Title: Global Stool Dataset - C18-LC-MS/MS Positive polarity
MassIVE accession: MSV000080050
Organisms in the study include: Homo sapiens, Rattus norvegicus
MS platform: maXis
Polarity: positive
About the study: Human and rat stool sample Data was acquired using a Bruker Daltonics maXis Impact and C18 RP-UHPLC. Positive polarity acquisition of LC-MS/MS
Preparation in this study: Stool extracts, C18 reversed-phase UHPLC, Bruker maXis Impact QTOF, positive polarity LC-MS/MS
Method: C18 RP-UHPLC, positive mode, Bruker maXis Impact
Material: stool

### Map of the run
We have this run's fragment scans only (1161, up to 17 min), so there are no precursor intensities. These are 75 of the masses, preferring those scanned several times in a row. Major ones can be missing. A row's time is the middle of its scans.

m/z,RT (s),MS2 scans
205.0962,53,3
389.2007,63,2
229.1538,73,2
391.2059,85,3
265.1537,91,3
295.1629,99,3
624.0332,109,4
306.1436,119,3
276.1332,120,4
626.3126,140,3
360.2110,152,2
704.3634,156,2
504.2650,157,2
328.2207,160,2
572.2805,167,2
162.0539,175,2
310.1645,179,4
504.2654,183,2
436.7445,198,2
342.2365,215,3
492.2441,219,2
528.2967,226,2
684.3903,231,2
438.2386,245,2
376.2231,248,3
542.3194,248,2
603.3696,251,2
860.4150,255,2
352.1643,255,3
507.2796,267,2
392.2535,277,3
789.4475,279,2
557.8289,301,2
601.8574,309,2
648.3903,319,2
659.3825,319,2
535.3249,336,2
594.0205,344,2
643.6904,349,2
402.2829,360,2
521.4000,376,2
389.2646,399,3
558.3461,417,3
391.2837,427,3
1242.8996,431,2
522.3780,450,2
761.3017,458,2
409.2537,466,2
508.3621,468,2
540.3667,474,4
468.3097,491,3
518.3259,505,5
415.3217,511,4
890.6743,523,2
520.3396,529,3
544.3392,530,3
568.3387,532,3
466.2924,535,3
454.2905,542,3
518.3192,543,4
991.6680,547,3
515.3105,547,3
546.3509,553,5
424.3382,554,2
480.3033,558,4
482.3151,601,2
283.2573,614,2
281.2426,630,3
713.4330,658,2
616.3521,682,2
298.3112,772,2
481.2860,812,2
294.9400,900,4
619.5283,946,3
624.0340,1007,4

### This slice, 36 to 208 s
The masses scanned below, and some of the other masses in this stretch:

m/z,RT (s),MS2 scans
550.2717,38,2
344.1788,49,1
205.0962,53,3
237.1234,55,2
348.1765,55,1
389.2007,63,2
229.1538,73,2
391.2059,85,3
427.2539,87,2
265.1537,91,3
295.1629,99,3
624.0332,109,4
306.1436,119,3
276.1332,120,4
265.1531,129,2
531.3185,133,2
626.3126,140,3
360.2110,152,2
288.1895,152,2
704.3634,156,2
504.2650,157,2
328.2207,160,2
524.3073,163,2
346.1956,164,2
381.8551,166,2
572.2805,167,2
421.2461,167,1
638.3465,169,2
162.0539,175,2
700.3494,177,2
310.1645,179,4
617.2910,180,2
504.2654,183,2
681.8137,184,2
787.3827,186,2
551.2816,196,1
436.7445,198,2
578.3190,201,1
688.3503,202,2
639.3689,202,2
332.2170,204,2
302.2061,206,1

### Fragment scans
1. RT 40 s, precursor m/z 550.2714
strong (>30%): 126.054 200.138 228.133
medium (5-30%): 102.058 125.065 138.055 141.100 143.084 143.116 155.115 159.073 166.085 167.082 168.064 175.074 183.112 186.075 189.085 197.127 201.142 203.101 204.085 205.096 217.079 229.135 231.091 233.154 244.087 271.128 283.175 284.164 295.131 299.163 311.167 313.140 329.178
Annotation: Likely formula C22H39N5O11 ([M+H]+, ion C22H40N5O11+). (p = 0.94).
Peak assignments:
126.054 = C6H8NO2+
138.055 = C7H8NO2+
143.084 = C11H11+
166.085 = C9H12NO2+
167.082 = C8H11N2O2+
168.064 = C8H10NO3+
175.074 = C11H11O2+
183.112 = C9H15N2O2+
189.085 = C7H13N2O4+
197.127 = C10H17N2O2+
200.138 = C9H18N3O2+
203.101 = C8H15N2O4+
205.096 = C11H13N2O2+
228.133 = C10H18N3O3+
233.154 = C15H21O2+
271.128 = C12H19N2O5+
284.164 = C18H22NO2+
299.163 = C19H23O3+
Structure candidates for C22H39N5O11 [M+H]+, most likely first:
CC(=O)NC1C(OC(C)C(NC(=O)C(CC(C)C)NC(=O)C(N)CC(N)=O)C(=O)O)OC(CO)C(O)C1O (in silico) 7%
CC(=O)NC1C(NC(=O)CC(N)C(=O)NC(CC(C)C)C(=O)NC(C(=O)O)C(C)O)OC(CO)C(O)C1O (in silico) 7%
CCC(C)C(NC(=O)C(N)CC(N)=O)C(=O)NC(C(=O)O)C(C)OC1OC(CO)C(O)C(O)C1NC(C)=O (in silico) 3%
none of these 83%

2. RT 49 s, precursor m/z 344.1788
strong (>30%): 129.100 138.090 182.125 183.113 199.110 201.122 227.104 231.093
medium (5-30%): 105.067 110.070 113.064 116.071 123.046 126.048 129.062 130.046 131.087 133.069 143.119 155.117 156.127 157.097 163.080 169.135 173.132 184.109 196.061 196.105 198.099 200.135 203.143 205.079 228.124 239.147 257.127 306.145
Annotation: Best ion formula, uncertain: C15H26N3O6+. This spectrum alone may not be enough to confirm it. (p = 0.79).
Peak assignments:
105.067 = C3H9N2O2+
110.070 = C5H8N3+
116.071 = C5H10NO2+
131.087 = C10H11+
138.090 = C8H12NO+
155.117 = C8H15N2O+ (C7H11NO5 lost)
157.097 = C7H13N2O2+ (C8H13NO4 lost)
169.135 = C9H17N2O+ (C6H9NO5 lost)
173.132 = C13H17+ (C2H9N3O6 lost)
183.113 = C9H15N2O2+ (C6H11NO4 lost)
196.061 = C9H10NO4+ (C6H16N2O2 lost)
199.110 = C14H15O+
201.122 = C9H17N2O3+ (C6H9NO3 lost)
203.143 = C14H19O+ (CH7N3O5 lost)
205.079 = C7H13N2O5+ (C8H13NO lost)
227.104 = C10H15N2O4+ (C5H11NO2 lost)
228.124 = C11H18NO4+ (C4H8N2O2 lost)
239.147 = C10H23O6+ (C5H3N3 lost)
Structure candidates for C15H25N3O6 [M+H]+, most likely first:
Val-Glu-Pro, CC(C)C(N)C(=O)NC(CCC(=O)O)C(=O)N1CCCC1C(=O)O 45%
Glu-Val-Pro, CC(C)C(NC(=O)C(N)CCC(=O)O)C(=O)N1CCCC1C(=O)O 5%
none of these 50%

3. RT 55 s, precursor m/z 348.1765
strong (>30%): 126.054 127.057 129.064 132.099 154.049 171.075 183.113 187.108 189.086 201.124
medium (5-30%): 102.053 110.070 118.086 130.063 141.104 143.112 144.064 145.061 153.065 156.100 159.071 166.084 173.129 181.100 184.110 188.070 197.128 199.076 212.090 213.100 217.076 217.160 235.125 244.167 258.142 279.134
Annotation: Likely formula C14H25N3O7 ([M+H]+, ion C14H26N3O7+). A better scan would help confirm this. (p = 0.85).
Peak assignments:
102.053 = C4H8NO2+
110.070 = C5H8N3+
118.086 = C5H12NO2+
126.054 = C6H8NO2+
129.064 = C5H9N2O2+
130.063 = C9H8N+
144.064 = C6H10NO3+
145.061 = C5H9N2O3+
153.065 = C7H9N2O2+ (C7H17NO5 lost)
154.049 = C7H8NO3+ (C7H18N2O4 lost)
156.100 = C8H14NO2+ (C6H12N2O5 lost)
166.084 = C9H12NO2+ (C5H14N2O5 lost)
171.075 = C7H11N2O3+ (C7H15NO4 lost)
173.129 = C8H17N2O2+ (C6H9NO5 lost)
183.113 = C9H15N2O2+ (C5H11NO5 lost)
184.110 = C13H14N+
187.108 = C8H15N2O3+ (C6H11NO4 lost)
188.070 = C11H10NO2+
189.086 = C7H13N2O4+ (C7H13NO3 lost)
197.128 = C10H17N2O2+ (C4H9NO5 lost)
199.076 = C13H11O2+
201.124 = C9H17N2O3+ (C5H9NO4 lost)
212.090 = C10H14NO4+ (C4H12N2O3 lost)
213.100 = C13H13N2O+
235.125 = C9H19N2O5+ (C5H7NO2 lost)
258.142 = C11H20N3O4+ (C3H6O3 lost)
Structure candidates for C14H25N3O7 [M+H]+, most likely first:
Ser-Glu-Ile, CCC(C)C(NC(=O)C(CCC(=O)O)NC(=O)C(N)CO)C(=O)O 7%
Ser-Glu-Leu, CC(C)CC(NC(=O)C(CCC(=O)O)NC(=O)C(N)CO)C(=O)O 3%
none of these 90%

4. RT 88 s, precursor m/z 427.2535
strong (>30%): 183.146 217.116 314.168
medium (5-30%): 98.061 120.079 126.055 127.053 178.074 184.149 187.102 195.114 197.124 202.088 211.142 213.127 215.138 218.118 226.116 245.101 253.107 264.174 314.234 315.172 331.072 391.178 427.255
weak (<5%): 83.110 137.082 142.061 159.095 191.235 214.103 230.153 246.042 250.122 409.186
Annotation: Likely formula C20H34N4O6 ([M+H]+, ion C20H35N4O6+). (p = 0.94). Class: Polypeptides.
Peak assignments:
98.061 = C5H8NO+
120.079 = C8H10N+
126.055 = C6H8NO2+
127.053 = C10H7+
142.061 = C5H8N3O2+
195.114 = C10H15N2O2+
197.124 = C5H17N4O4+
211.142 = C11H19N2O2+
213.127 = C15H17O+
214.103 = C5H16N3O6+
215.138 = C10H19N2O3+
217.116 = C9H17N2O4+
226.116 = C10H16N3O3+
230.153 = C15H20NO+ (C5H15N3O5 lost)
245.101 = C11H17O6+ (C9H18N4 lost)
250.122 = C17H16NO+
253.107 = C13H17O5+ (C7H18N4O lost)
264.174 = C19H22N+
314.168 = C14H24N3O5+ (C6H11NO lost)
314.234 = C17H32NO4+ (C3H3N3O2 lost)
427.255 = C20H35N4O6+ (precursor)
Structure candidates for C20H34N4O6 [M+H]+, most likely first:
CCC(C)C(N)C(=O)N1CCCC1C(=O)N1CCCC1C(=O)NC(C(=O)O)C(C)O (in silico) 10%
CC(C)CC(N)C(=O)N1CCCC1C(=O)N1CCCC1C(=O)NC(C(=O)O)C(C)O (in silico) 6%
none of these 84%

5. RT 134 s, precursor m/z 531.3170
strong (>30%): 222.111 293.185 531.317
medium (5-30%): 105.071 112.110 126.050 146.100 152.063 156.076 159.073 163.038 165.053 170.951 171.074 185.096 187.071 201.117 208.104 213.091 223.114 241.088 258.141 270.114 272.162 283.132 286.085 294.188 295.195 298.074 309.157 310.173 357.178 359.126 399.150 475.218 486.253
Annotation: [M+H]+ of C28H42N4O6: Kukoamine A, O=C(CCc1ccc(O)c(O)c1)NCCCNCCCCNCCCNC(=O)CCc1ccc(O)c(O)c1, or an isomer much like it. (p = 0.93).
Peak assignments:
105.071 = C8H9+
112.110 = C7H14N+
156.076 = C6H10N3O2+
163.038 = C9H7O3+
165.053 = C9H9O3+
171.074 = C7H11N2O3+
185.096 = C13H13O+
187.071 = C7H11N2O4+
213.091 = C14H13O2+
222.111 = C12H16NO3+
258.141 = C11H20N3O4+
283.132 = C18H19O3+
286.085 = C19H12NO2+
295.195 = C11H27N4O5+
310.173 = C15H24N3O4+
486.253 = C26H36N3O6+ (C2H7N lost)
531.317 = C28H43N4O6+ (precursor)
Structure candidates for C28H42N4O6 [M+H]+, most likely first:
Kukoamine A, O=C(CCc1ccc(O)c(O)c1)NCCCNCCCCNCCCNC(=O)CCc1ccc(O)c(O)c1 48%
Kukoamine B, NCCCN(CCCCNCCCNC(=O)CCc1ccc(O)c(O)c1)C(=O)CCc1ccc(O)c(O)c1 32%
COc1ccc(OC)c(C(=O)NCCCNCCCCNCCCNC(=O)c2cc(OC)ccc2OC)c1 6%
Kukoamine C, NCCCN(CCCCN(CCCN)C(=O)CCc1ccc(O)c(O)c1)C(=O)CCc1ccc(O)c(O)c1 6%
none of these 8%

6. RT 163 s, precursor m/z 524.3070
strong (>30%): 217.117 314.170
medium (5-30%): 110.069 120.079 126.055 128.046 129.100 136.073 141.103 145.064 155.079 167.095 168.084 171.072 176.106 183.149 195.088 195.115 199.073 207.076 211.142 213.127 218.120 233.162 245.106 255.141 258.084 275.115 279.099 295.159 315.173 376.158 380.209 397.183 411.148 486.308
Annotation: Likely formula C25H41N5O7 ([M+H]+, ion C25H42N5O7+). (p = 0.86). Class: Polypeptides. A better scan would help confirm this.
Peak assignments:
120.079 = C8H10N+
126.055 = C6H8NO2+
141.103 = C7H13N2O+
145.064 = C10H9O+
176.106 = C11H14NO+
183.149 = C10H19N2O+
195.115 = C15H15+
207.076 = C10H11N2O3+
211.142 = C11H19N2O2+
213.127 = C15H17O+
217.117 = C9H17N2O4+
295.159 = C10H23N4O6+
314.170 = C14H24N3O5+
380.209 = C14H30N5O7+ (C11H12 lost)
Structure candidates for C25H41N5O7 [M+H]+, most likely first:
CCC(C)C(NC(=O)C1CCCN1)C(=O)N1CCCC1C(=O)N1CCCC1C(=O)NC(C(=O)O)C(C)O (in silico) 8%
CC(C)CC(NC(=O)C1CCCN1)C(=O)N1CCCC1C(=O)N1CCCC1C(=O)NC(C(=O)O)C(C)O (in silico) 3%
none of these 89%

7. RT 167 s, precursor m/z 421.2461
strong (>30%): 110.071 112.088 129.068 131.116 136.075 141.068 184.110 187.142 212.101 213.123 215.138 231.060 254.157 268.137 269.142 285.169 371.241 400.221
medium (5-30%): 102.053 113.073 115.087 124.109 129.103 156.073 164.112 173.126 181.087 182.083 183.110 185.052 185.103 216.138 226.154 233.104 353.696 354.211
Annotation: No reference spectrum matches. No confident formula. Low-mass fragments fit 115.087 C5H11N2O+, 102.053 C4H8NO2+.

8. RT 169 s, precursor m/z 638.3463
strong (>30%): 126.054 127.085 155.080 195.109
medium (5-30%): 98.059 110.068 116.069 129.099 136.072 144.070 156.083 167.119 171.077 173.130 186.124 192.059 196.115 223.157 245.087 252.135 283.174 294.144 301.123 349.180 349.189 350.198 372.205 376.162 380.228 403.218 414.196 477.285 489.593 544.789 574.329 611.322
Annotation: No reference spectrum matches. No confident formula. Precursor loses CH2O2 + H2O to 574.329. Low-mass fragments fit 167.119 C9H15N2O+, 116.069 C5H10NO2+.

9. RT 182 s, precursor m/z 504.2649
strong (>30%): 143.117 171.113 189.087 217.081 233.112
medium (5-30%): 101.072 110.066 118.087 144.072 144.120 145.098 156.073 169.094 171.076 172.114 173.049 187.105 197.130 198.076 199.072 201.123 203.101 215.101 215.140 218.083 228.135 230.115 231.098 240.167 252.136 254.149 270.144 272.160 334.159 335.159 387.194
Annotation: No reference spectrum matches. No confident formula. Low-mass fragments fit 118.087 C5H12NO2+, 101.072 C4H9N2O+.

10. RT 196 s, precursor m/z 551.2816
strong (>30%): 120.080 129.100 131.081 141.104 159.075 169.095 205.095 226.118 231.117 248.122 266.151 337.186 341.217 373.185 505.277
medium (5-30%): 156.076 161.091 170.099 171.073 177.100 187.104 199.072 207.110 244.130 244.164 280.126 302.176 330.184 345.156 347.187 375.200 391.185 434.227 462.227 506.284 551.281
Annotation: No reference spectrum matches. No confident formula. Precursor loses CH2O2 to 505.277.

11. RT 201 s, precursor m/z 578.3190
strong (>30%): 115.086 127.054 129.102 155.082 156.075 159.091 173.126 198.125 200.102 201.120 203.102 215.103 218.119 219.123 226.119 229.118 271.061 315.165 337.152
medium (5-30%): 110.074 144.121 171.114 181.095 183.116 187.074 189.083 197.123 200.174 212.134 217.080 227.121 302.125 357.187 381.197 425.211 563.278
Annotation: Best ion formula, uncertain: C28H44N5O8+. This spectrum alone may not be enough to confirm it. (p = 0.57).
Peak assignments:
115.086 = C5H11N2O+
127.054 = C10H7+
129.102 = C6H13N2O+
155.082 = C7H11N2O2+
156.075 = C6H10N3O2+
159.091 = C10H11N2+
171.114 = C13H15+
183.116 = C14H15+
187.074 = C12H11O2+
197.123 = C5H17N4O4+
200.102 = C8H14N3O3+
200.174 = C10H22N3O+
203.102 = C8H15N2O4+
212.134 = C5H18N5O4+
215.103 = C9H15N2O4+
217.080 = C8H13N2O5+
218.119 = C13H16NO2+
229.118 = C10H17N2O4+
315.165 = C13H23N4O5+
337.152 = C15H21N4O5+
425.211 = C22H33O8+ (C6H11N5 lost)

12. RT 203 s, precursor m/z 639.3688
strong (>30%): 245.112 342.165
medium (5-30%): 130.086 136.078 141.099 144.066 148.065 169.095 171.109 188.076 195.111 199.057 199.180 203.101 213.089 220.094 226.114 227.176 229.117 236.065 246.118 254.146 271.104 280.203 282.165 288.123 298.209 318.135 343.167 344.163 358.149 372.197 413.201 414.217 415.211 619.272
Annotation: Likely formula C30H50N6O9 ([M+H]+, ion C30H51N6O9+). (p = 0.90). Class: Polypeptides. A better scan would help confirm this.
Peak assignments:
130.086 = C6H12NO2+
144.066 = C6H10NO3+
188.076 = C5H10N5O3+
195.111 = C10H15N2O2+
199.180 = C11H23N2O+
226.114 = C5H16N5O5+
236.065 = C10H10N3O4+
254.146 = C7H20N5O5+
282.165 = C10H24N3O6+
358.149 = C16H24NO8+

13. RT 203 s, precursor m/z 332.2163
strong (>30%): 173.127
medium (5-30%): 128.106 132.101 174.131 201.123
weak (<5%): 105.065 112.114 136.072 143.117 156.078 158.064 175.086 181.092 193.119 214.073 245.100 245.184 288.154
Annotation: Likely formula C15H29N3O5 ([M+H]+, ion C15H30N3O5+). (p = 0.94). Class: Carboxylic acids and derivatives.
Peak assignments:
128.106 = C7H14NO+
132.101 = C6H14NO2+
173.127 = C8H17N2O2+ (C7H13NO3 lost)
201.123 = C9H17N2O3+ (C6H13NO2 lost)
245.184 = C12H25N2O3+ (C3H5NO2 lost)

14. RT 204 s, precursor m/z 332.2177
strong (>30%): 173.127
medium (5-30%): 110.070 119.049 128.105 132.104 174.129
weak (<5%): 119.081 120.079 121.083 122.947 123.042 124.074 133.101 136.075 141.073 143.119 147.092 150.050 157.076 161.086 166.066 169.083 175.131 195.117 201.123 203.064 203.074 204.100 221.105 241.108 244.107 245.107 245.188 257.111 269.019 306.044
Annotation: Likely formula C15H29N3O5 ([M+H]+, ion C15H30N3O5+). (p = 0.93). Class: Carboxylic acids and derivatives.
Peak assignments:
110.070 = C5H8N3+
119.049 = C8H7O+
120.079 = C8H10N+
128.105 = C7H14NO+
143.119 = C7H15N2O+ (C8H15NO4 lost)
173.127 = C8H17N2O2+ (C7H13NO3 lost)

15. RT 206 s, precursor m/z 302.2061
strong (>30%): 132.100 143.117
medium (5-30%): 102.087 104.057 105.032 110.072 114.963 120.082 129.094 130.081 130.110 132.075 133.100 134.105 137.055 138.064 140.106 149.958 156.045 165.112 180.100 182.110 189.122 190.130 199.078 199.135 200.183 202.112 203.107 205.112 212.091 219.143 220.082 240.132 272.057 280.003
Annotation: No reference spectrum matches. Tentative formulas, best first: C14H28N3O4+, score 0.16.

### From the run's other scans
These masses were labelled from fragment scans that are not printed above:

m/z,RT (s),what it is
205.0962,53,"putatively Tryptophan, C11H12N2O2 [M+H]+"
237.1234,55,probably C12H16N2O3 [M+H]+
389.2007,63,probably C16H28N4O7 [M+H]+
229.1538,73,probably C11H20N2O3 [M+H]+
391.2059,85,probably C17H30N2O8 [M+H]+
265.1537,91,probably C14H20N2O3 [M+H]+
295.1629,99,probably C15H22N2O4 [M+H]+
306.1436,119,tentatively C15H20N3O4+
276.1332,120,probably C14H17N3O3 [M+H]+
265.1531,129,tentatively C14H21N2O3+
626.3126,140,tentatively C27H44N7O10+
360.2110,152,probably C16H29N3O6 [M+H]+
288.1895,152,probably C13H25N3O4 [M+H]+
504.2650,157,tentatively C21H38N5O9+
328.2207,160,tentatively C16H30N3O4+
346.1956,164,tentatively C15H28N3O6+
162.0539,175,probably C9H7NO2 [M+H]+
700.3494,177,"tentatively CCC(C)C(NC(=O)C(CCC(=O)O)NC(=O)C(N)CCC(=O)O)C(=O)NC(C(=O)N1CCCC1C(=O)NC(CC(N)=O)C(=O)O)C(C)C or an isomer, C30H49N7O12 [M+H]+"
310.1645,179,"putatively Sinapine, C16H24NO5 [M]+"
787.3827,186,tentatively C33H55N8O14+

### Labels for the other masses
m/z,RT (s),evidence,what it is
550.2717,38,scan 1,probably C22H39N5O11 [M+H]+
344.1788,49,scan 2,tentatively C15H26N3O6+
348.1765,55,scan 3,probably C14H25N3O7 [M+H]+
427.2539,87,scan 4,probably C20H34N4O6 [M+H]+
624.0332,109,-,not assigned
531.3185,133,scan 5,"Kukoamine A or an isomer, C28H42N4O6 [M+H]+"
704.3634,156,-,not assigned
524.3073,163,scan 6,probably C25H41N5O7 [M+H]+
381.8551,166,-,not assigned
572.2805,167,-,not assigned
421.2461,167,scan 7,not assigned
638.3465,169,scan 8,not assigned
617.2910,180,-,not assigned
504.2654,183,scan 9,not assigned
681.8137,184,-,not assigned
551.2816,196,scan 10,not assigned
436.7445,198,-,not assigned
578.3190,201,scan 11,tentatively C28H44N5O8+
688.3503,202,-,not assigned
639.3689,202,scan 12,probably C30H50N6O9 [M+H]+
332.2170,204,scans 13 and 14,probably C15H29N3O5 [M+H]+
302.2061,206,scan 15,not assigned